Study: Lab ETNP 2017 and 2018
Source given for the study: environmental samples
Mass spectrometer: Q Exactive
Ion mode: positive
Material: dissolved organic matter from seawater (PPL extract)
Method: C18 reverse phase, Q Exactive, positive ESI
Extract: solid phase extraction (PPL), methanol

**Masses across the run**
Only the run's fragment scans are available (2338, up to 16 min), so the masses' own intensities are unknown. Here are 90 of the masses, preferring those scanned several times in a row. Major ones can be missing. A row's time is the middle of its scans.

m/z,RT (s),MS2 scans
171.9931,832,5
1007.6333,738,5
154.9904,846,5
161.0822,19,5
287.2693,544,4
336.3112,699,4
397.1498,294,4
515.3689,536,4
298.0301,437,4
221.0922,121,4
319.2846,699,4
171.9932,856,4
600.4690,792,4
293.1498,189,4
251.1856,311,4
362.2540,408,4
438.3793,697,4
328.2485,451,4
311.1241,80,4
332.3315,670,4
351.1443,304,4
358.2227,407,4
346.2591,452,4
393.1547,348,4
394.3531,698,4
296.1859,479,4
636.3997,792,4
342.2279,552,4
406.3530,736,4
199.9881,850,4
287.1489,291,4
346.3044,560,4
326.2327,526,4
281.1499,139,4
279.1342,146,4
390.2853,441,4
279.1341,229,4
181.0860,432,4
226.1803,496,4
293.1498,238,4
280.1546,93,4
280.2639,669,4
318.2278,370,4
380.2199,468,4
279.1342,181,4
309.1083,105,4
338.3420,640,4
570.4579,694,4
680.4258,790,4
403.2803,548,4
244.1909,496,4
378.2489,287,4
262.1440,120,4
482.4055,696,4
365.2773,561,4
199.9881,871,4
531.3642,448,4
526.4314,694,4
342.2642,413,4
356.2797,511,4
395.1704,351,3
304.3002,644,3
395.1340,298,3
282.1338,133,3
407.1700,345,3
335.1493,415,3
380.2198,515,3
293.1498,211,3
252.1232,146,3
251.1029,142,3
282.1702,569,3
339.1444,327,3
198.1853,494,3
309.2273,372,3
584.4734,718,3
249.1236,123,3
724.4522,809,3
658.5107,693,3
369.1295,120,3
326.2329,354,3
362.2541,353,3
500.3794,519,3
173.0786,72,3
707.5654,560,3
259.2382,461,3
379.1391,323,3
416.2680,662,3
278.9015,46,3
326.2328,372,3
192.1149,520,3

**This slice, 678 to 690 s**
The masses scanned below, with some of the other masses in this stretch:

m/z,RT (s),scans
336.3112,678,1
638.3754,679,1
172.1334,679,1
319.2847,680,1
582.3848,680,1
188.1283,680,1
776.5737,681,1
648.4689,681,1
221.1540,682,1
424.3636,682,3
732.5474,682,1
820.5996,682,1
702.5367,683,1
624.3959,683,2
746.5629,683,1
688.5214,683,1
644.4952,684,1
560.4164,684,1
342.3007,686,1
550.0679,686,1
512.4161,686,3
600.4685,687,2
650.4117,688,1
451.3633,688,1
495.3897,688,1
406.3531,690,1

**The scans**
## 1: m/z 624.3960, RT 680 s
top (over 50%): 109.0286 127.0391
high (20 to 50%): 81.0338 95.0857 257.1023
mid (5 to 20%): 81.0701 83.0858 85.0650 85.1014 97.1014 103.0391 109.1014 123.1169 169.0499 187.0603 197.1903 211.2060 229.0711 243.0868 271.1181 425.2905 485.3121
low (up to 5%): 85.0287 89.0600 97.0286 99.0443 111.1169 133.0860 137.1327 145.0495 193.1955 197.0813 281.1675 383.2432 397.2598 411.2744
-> Likely formula C30H54O12 ([M+NH4]+, ion C30H58NO12+).
Peak assignments: 81.0338 C5H5O+ | 81.0701 C6H9+ | 83.0858 C6H11+ | 85.0650 C5H9O+ | 85.1014 C6H13+ | 89.0600 C4H9O2+ | 95.0857 C7H11+ | 97.0286 C5H5O2+ | 97.1014 C7H13+ | 99.0443 C5H7O2+ | 103.0391 C4H7O3+ | 109.0286 C6H5O2+ | 109.1014 C8H13+ | 111.1169 C8H15+ | 123.1169 C9H15+ | 127.0391 C6H7O3+ | 137.1327 C10H17+ | 169.0499 C8H9O4+ | 187.0603 C8H11O5+ | 197.1903 C13H25O+ | 211.2060 C14H27O+ | 229.0711 C10H13O6+ | 243.0868 C11H15O6+ | 257.1023 C12H17O6+ | 271.1181 C13H19O6+

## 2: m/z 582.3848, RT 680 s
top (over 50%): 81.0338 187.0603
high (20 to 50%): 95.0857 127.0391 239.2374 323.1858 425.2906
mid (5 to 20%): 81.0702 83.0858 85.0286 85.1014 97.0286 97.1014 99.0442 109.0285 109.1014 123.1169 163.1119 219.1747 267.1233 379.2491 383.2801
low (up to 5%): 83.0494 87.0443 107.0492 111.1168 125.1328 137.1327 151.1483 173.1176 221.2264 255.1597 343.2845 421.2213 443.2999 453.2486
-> Tentatively CCCCCCCCCCCCCCCC(=O)OC1C(O)C(COC(C)=O)OC(OCC(O)C(O)CO)C1O or a related isomer (C28H52O11, [M+NH4]+).
Peak assignments: 81.0338 C5H5O+ | 81.0702 C6H9+ | 83.0858 C6H11+ | 85.0286 C4H5O2+ | 85.1014 C6H13+ | 95.0857 C7H11+ | 97.0286 C5H5O2+ | 97.1014 C7H13+ | 99.0442 C5H7O2+ | 109.0285 C6H5O2+ | 109.1014 C8H13+ | 123.1169 C9H15+ | 127.0391 C6H7O3+ | 137.1327 C10H17+ | 163.1119 C11H15O+ | 187.0603 C8H11O5+ | 219.1747 C15H23O+ | 239.2374 C16H31O+ | 267.1233 C14H19O5+

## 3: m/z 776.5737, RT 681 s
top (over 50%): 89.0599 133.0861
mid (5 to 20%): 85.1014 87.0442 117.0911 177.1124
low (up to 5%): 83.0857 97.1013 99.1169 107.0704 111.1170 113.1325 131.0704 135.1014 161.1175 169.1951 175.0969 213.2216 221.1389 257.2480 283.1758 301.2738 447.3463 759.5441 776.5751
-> Likely formula C38H78O14 ([M+NH4]+, ion C38H82NO14+).
Peak assignments: 85.1014 C6H13+ | 87.0442 C4H7O2+ | 89.0599 C4H9O2+ | 97.1013 C7H13+ | 117.0911 C6H13O2+ | 133.0861 C6H13O3+ | 177.1124 C8H17O4+ | 257.2480 C16H33O2+ | 776.5751 precursor

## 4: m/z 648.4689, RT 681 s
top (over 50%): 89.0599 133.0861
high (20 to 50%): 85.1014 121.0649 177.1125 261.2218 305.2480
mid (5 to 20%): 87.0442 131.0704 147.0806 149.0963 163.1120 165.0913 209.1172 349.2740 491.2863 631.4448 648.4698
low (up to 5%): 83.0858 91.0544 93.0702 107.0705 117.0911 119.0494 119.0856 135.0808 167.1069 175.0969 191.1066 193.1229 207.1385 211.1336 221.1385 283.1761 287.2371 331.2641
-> Level 3: related to the [M+NH4]+ ion of Nonoxynol-9, CCCCCCCCCc1ccc(OCCOCCOCCOCCOCCOCCOCCOCCOCCO)cc1, with +CH2 (+14.0157 Da). So [M+NH4]+ of C34H62O10. Reads as one more CH2 (methylated form or homolog).
Peak assignments: 85.1014 C6H13+ | 87.0442 C4H7O2+ | 91.0544 C7H7+ | 93.0702 C7H9+ | 107.0705 C4H11O3+ | 119.0494 C8H7O+ | 119.0856 C9H11+ | 121.0649 C8H9O+ | 131.0704 C6H11O3+ | 135.0808 C9H11O+ | 147.0806 C10H11O+ | 149.0963 C10H13O+ | 163.1120 C11H15O+ | 165.0913 C10H13O2+ | 175.0969 C8H15O4+ | 191.1066 C12H15O2+ | 193.1229 C12H17O2+ | 207.1385 C13H19O2+ | 209.1172 C12H17O3+ | 211.1336 C12H19O3+ | 261.2218 C18H29O+ | 287.2371 C20H31O+ | 305.2480 C20H33O2+ | 349.2740 C22H37O3+ | 491.2863 C24H43O10+ | 648.4698 precursor

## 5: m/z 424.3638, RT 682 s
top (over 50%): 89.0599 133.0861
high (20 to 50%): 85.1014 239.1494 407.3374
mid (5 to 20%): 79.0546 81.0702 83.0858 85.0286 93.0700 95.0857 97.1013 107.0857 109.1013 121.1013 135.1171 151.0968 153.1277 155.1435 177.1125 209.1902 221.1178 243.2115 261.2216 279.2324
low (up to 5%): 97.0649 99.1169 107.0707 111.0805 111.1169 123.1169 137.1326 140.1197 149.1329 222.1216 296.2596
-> Likely Laureth-5, CCCCCCCCCCCCOCCOCCOCCOCCOCCO or a close isomer (C22H46O6, [M+NH4]+).
Peak assignments: 79.0546 C6H7+ | 81.0702 C6H9+ | 83.0858 C6H11+ | 85.0286 C4H5O2+ | 85.1014 C6H13+ | 93.0700 C7H9+ | 95.0857 C7H11+ | 97.1013 C7H13+ | 99.1169 C7H15+ | 107.0857 C8H11+ | 109.1013 C8H13+ | 111.0805 C7H11O+ | 111.1169 C8H15+ | 121.1013 C9H13+ | 123.1169 C9H15+ | 135.1171 C10H15+ | 137.1326 C10H17+ | 149.1329 C11H17+ | 151.0968 C6H15O4+ | 153.1277 C10H17O+ | 155.1435 C10H19O+ | 209.1902 C14H25O+ | 239.1494 C10H23O6+ | 407.3374 C22H47O6+ (NH3 lost)

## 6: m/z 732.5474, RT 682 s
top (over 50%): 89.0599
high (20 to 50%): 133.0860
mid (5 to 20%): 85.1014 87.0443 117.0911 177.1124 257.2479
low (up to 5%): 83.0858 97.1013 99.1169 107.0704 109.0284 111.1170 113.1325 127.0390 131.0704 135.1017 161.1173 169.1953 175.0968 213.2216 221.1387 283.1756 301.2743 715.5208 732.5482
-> Tentatively CCCCCCCCCCCCOCCOCCOCCOCCOCCOCCOCCOCCOCCOCCOCCOCCO or a related isomer (C36H74O13, [M+NH4]+). Likely class: Organooxygen compounds.
Peak assignments: 85.1014 C6H13+ | 87.0443 C4H7O2+ | 89.0599 C4H9O2+ | 117.0911 C6H13O2+ | 133.0860 C6H13O3+ | 177.1124 C8H17O4+ | 257.2479 C16H33O2+ | 732.5482 precursor

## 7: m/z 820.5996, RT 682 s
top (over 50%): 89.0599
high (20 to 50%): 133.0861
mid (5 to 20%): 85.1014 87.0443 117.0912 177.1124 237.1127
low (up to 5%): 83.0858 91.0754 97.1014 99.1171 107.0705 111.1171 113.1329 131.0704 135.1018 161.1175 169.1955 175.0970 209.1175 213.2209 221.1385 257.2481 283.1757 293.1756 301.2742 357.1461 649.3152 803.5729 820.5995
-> Likely formula C40H82O15 ([M+NH4]+, ion C40H86NO15+).
Peak assignments: 85.1014 C6H13+ | 87.0443 C4H7O2+ | 89.0599 C4H9O2+ | 97.1014 C7H13+ | 117.0912 C6H13O2+ | 131.0704 C6H11O3+ | 133.0861 C6H13O3+ | 177.1124 C8H17O4+ | 209.1175 C12H17O3+ | 237.1127 C13H17O4+ | 257.2481 C16H33O2+ | 820.5995 precursor

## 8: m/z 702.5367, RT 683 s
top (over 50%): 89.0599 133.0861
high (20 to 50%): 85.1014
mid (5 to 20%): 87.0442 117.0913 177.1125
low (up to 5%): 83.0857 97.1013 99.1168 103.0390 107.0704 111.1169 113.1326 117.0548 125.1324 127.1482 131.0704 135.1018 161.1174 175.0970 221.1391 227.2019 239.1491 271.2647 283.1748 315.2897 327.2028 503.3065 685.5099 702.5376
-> Likely formula C35H72O12 ([M+NH4]+, ion C35H76NO12+). Likely class: Organooxygen compounds.
Possible structures for C35H72O12 [M+NH4]+ (probability): CCCCCCCCCCCCCOCCOCCOCCOCCOCCOCCOCCOCCOCCOCCOCCO (0.47) | CC(C)CCCCCCCCCCOCCOCCOCCOCCOCCOCCOCCOCCOCCOCCOCCO (0.04) | none of these (0.49)
Peak assignments: 85.1014 C6H13+ | 87.0442 C4H7O2+ | 89.0599 C4H9O2+ | 111.1169 C8H15+ | 117.0913 C6H13O2+ | 131.0704 C6H11O3+ | 133.0861 C6H13O3+ | 177.1125 C8H17O4+ | 685.5099 C35H73O12+ (NH3 lost) | 702.5376 precursor

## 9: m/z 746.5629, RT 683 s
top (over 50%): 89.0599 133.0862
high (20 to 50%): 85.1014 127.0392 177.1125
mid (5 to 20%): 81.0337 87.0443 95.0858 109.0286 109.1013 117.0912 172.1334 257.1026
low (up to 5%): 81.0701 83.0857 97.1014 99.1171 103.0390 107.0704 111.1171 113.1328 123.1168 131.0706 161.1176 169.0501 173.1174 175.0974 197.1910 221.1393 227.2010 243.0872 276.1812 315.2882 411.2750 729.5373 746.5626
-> Likely formula C37H76O13 ([M+NH4]+, ion C37H80NO13+).
Possible structures for C37H76O13 [M+NH4]+ (probability): CCCCCCCCCCCCCOCCOCCOCCOCCOCCOCCOCCOCCOCCOCCOCCOCCO (0.37) | CC(C)CCCCCCCCCCOCCOCCOCCOCCOCCOCCOCCOCCOCCOCCOCCOCCO (0.04) | none of these (0.59)
Peak assignments: 81.0337 C5H5O+ | 83.0857 C6H11+ | 85.1014 C6H13+ | 87.0443 C4H7O2+ | 89.0599 C4H9O2+ | 95.0858 C7H11+ | 97.1014 C7H13+ | 99.1171 C7H15+ | 109.0286 C6H5O2+ | 109.1013 C8H13+ | 111.1171 C8H15+ | 117.0912 C6H13O2+ | 127.0392 C6H7O3+ | 133.0862 C6H13O3+ | 172.1334 C9H18NO2+ | 173.1174 C9H17O3+ | 177.1125 C8H17O4+ | 197.1910 C13H25O+ | 221.1393 C10H21O5+ | 257.1026 C12H17O6+ | 746.5626 precursor

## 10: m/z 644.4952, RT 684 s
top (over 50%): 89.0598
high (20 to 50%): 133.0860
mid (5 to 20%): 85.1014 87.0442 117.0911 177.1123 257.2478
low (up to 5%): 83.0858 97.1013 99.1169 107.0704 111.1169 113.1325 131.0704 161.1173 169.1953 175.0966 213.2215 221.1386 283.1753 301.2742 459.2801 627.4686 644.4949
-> Tentatively CCCCCCCCCCCCOCCOCCOCCOCCOCCOCCOCCOCCOCCOCCO or a related isomer (C32H66O11, [M+NH4]+).
Peak assignments: 85.1014 C6H13+ | 87.0442 C4H7O2+ | 89.0598 C4H9O2+ | 117.0911 C6H13O2+ | 133.0860 C6H13O3+ | 177.1123 C8H17O4+ | 257.2478 C16H33O2+ | 644.4949 precursor

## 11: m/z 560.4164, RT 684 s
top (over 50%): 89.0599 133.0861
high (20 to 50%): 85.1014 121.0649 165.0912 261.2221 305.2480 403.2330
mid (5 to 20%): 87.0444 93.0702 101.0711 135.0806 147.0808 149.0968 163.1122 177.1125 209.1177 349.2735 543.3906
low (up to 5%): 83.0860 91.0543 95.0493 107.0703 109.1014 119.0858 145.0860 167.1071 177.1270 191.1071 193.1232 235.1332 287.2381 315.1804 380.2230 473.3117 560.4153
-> The ion is C30H58NO8+.
Peak assignments: 85.1014 C6H13+ | 87.0444 C4H7O2+ | 93.0702 C7H9+ | 121.0649 C8H9O+ | 135.0806 C9H11O+ | 147.0808 C10H11O+ | 149.0968 C10H13O+ | 163.1122 C11H15O+ | 165.0912 C10H13O2+ | 209.1177 C12H17O3+ | 261.2221 C18H29O+ | 305.2480 C20H33O2+ | 315.1804 C16H27O6+ | 403.2330 C20H35O8+ | 543.3906 C30H55O8+ (NH3 lost) | 560.4153 precursor

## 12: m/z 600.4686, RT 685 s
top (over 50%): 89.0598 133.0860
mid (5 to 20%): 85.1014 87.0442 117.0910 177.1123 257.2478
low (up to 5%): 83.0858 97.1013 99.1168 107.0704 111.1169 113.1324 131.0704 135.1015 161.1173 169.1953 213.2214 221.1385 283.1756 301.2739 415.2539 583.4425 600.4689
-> Tentatively CCCCCCCCCCOCC(C)OCC(C)OCCOCCOCCOCCOCCOCCOCCO or a related isomer (C30H62O10, [M+NH4]+). Likely class: Organooxygen compounds.
Peak assignments: 85.1014 C6H13+ | 87.0442 C4H7O2+ | 89.0598 C4H9O2+ | 97.1013 C7H13+ | 117.0910 C6H13O2+ | 133.0860 C6H13O3+ | 177.1123 C8H17O4+ | 257.2478 C16H33O2+ | 600.4689 precursor

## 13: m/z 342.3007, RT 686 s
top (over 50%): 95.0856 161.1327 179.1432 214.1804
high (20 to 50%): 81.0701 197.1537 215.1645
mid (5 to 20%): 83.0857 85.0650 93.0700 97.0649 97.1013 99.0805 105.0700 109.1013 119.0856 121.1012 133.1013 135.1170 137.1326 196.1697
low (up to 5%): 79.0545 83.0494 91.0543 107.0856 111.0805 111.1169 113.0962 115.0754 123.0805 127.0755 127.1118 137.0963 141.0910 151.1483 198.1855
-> The ion is C20H40NO3+.
Peak assignments: 79.0545 C6H7+ | 81.0701 C6H9+ | 83.0857 C6H11+ | 85.0650 C5H9O+ | 93.0700 C7H9+ | 95.0856 C7H11+ | 97.0649 C6H9O+ | 97.1013 C7H13+ | 99.0805 C6H11O+ | 105.0700 C8H9+ | 107.0856 C8H11+ | 109.1013 C8H13+ | 119.0856 C9H11+ | 121.1012 C9H13+ | 133.1013 C10H13+ | 135.1170 C10H15+ | 137.1326 C10H17+ | 161.1327 C12H17+ | 179.1432 C12H19O+ | 196.1697 C12H22NO+ | 197.1537 C12H21O2+ | 214.1804 C12H24NO2+ | 215.1645 C12H23O3+

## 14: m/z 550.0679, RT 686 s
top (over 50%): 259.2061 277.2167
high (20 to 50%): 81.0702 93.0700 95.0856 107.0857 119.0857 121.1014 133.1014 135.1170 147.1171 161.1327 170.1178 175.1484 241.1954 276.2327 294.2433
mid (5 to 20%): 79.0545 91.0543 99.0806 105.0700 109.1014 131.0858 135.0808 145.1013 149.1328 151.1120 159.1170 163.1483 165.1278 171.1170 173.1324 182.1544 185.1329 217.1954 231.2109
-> Low-mass fragments fit 173.1324 C13H17+, 171.1170 C13H15+, 170.1178 C9H16NO2+, 165.1278 C11H17O+, 163.1483 C12H19+, 161.1327 C12H17+, 159.1170 C12H15+, 151.1120 C10H15O+, 149.1328 C11H17+, 147.1171 C11H15+, 145.1013 C11H13+, 135.1170 C10H15+, 135.0808 C9H11O+, 133.1014 C10H13+, 131.0858 C10H11+, 121.1014 C9H13+, 119.0857 C9H11+, 109.1014 C8H13+, 107.0857 C8H11+, 105.0700 C8H9+, 99.0806 C6H11O+, 95.0856 C7H11+, 93.0700 C7H9+, 91.0543 C7H7+, 81.0702 C6H9+, 79.0545 C6H7+. No confident formula. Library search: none.

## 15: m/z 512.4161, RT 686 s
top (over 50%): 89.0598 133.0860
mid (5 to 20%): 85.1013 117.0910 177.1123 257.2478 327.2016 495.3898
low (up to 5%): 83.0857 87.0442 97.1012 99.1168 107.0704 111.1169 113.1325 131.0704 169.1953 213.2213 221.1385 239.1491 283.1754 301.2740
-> Likely Dodecylheptaglycol, CCCCCCCCCCCCOCCOCCOCCOCCOCCOCCOCCO or a close isomer (C26H54O8, [M+NH4]+).
Peak assignments: 85.1013 C6H13+ | 89.0598 C4H9O2+ | 97.1012 C7H13+ | 117.0910 C6H13O2+ | 133.0860 C6H13O3+ | 177.1123 C8H17O4+ | 257.2478 C16H33O2+ | 327.2016 C14H31O8+ | 495.3898 C26H55O8+ (NH3 lost)

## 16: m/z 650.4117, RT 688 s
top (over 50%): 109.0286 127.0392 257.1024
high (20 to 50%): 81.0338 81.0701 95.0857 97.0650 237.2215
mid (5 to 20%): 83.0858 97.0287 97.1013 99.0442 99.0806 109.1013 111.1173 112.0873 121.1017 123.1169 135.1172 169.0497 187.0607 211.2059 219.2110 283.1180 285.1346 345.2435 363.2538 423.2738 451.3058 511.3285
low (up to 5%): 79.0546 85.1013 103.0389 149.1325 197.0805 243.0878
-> Likely formula C32H56O12 ([M+NH4]+, ion C32H60NO12+).
Peak assignments: 81.0338 C5H5O+ | 81.0701 C6H9+ | 83.0858 C6H11+ | 85.1013 C6H13+ | 95.0857 C7H11+ | 97.0287 C5H5O2+ | 97.0650 C6H9O+ | 97.1013 C7H13+ | 99.0442 C5H7O2+ | 99.0806 C6H11O+ | 103.0389 C4H7O3+ | 109.0286 C6H5O2+ | 109.1013 C8H13+ | 111.1173 C8H15+ | 121.1017 C9H13+ | 123.1169 C9H15+ | 127.0392 C6H7O3+ | 135.1172 C10H15+ | 149.1325 C11H17+ | 169.0497 C8H9O4+ | 187.0607 C8H11O5+ | 197.0805 C10H13O4+ | 211.2059 C14H27O+ | 219.2110 C16H27+ | 237.2215 C16H29O+ | 257.1024 C12H17O6+ | 283.1180 C14H19O6+ | 285.1346 C14H21O6+ | 345.2435 C22H33O3+

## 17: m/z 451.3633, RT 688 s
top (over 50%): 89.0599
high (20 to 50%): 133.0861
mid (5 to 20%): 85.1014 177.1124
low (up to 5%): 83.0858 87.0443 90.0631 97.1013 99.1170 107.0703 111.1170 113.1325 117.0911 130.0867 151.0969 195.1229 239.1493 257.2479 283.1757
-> Tentatively Hexaethylene glycol monododecyl ether, CCCCCCCCCCCCOCCOCCOCCOCCOCCOCCO or a related isomer (C24H50O7, [M+H]+).
Peak assignments: 85.1014 C6H13+

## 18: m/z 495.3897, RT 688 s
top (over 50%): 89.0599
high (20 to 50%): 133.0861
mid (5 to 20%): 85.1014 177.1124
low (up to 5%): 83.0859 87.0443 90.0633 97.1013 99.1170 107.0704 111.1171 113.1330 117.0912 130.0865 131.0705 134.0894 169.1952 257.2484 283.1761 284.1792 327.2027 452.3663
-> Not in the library, but it fragments like Laureth-5 (CCCCCCCCCCCCOCCOCCOCCOCCOCCO) offset by +88.0524 = +C4H8O2. That gives C26H54O8 ([M+H]+). The formula is firmer than the structure.
Peak assignments: 83.0859 C6H11+ | 85.1014 C6H13+ | 87.0443 C4H7O2+ | 89.0599 C4H9O2+ | 97.1013 C7H13+ | 99.1170 C7H15+ | 111.1171 C8H15+ | 113.1330 C8H17+ | 117.0912 C6H13O2+ | 133.0861 C6H13O3+ | 169.1952 C12H25+ | 177.1124 C8H17O4+ | 257.2484 C16H33O2+ | 283.1761 C12H27O7+ | 327.2027 C14H31O8+

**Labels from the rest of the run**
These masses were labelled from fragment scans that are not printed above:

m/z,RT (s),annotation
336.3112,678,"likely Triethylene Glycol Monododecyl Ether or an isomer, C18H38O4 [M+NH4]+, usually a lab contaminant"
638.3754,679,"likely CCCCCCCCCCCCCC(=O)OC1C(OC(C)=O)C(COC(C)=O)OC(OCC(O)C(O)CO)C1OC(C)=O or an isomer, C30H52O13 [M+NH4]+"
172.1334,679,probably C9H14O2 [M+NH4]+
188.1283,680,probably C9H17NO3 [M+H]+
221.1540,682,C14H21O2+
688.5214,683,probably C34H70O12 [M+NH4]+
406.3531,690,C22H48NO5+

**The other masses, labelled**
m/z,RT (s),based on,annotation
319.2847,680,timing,"probably [M+H]+ of the molecule that gives 336.3112 (likely Triethylene Glycol Monododecyl Ether or an isomer), usually a lab contaminant"
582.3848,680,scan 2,"tentatively CCCCCCCCCCCCCCCC(=O)OC1C(O)C(COC(C)=O)OC(OCC(O)C(O)CO)C1O or an isomer, C28H52O11 [M+NH4]+"
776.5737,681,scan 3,probably C38H78O14 [M+NH4]+
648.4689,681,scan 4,probably C34H62O10 [M+NH4]+
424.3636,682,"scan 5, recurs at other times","likely Laureth-5 or an isomer, C22H46O6 [M+NH4]+, usually a lab contaminant (perhaps background, or a peak's tail)"
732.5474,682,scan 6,"tentatively CCCCCCCCCCCCOCCOCCOCCOCCOCCOCCOCCOCCOCCOCCOCCOCCO or an isomer, C36H74O13 [M+NH4]+, usually a lab contaminant"
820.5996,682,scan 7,probably C40H82O15 [M+NH4]+
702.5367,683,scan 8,probably C35H72O12 [M+NH4]+
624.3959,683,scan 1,probably C30H54O12 [M+NH4]+
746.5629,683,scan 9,probably C37H76O13 [M+NH4]+
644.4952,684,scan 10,"tentatively CCCCCCCCCCCCOCCOCCOCCOCCOCCOCCOCCOCCOCCOCCO or an isomer, C32H66O11 [M+NH4]+, usually a lab contaminant"
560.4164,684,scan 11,C30H58NO8+
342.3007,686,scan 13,C20H40NO3+
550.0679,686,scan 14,not assigned
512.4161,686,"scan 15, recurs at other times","likely Dodecylheptaglycol or an isomer, C26H54O8 [M+NH4]+, usually a lab contaminant (perhaps background, or a peak's tail)"
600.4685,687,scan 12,"tentatively CCCCCCCCCCOCC(C)OCC(C)OCCOCCOCCOCCOCCOCCOCCO or an isomer, C30H62O10 [M+NH4]+, usually a lab contaminant"
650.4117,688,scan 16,probably C32H56O12 [M+NH4]+
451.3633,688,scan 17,"tentatively Hexaethylene glycol monododecyl ether or an isomer, C24H50O7 [M+H]+, usually a lab contaminant"
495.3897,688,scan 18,probably C26H54O8 [M+H]+

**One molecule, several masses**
- At 678 s, 2 masses probably come from one molecule, likely Triethylene Glycol Monododecyl Ether or an isomer (C18H38O4), usually a lab contaminant: 336.3112 [M+NH4]+ and 319.2847 [M+H]+.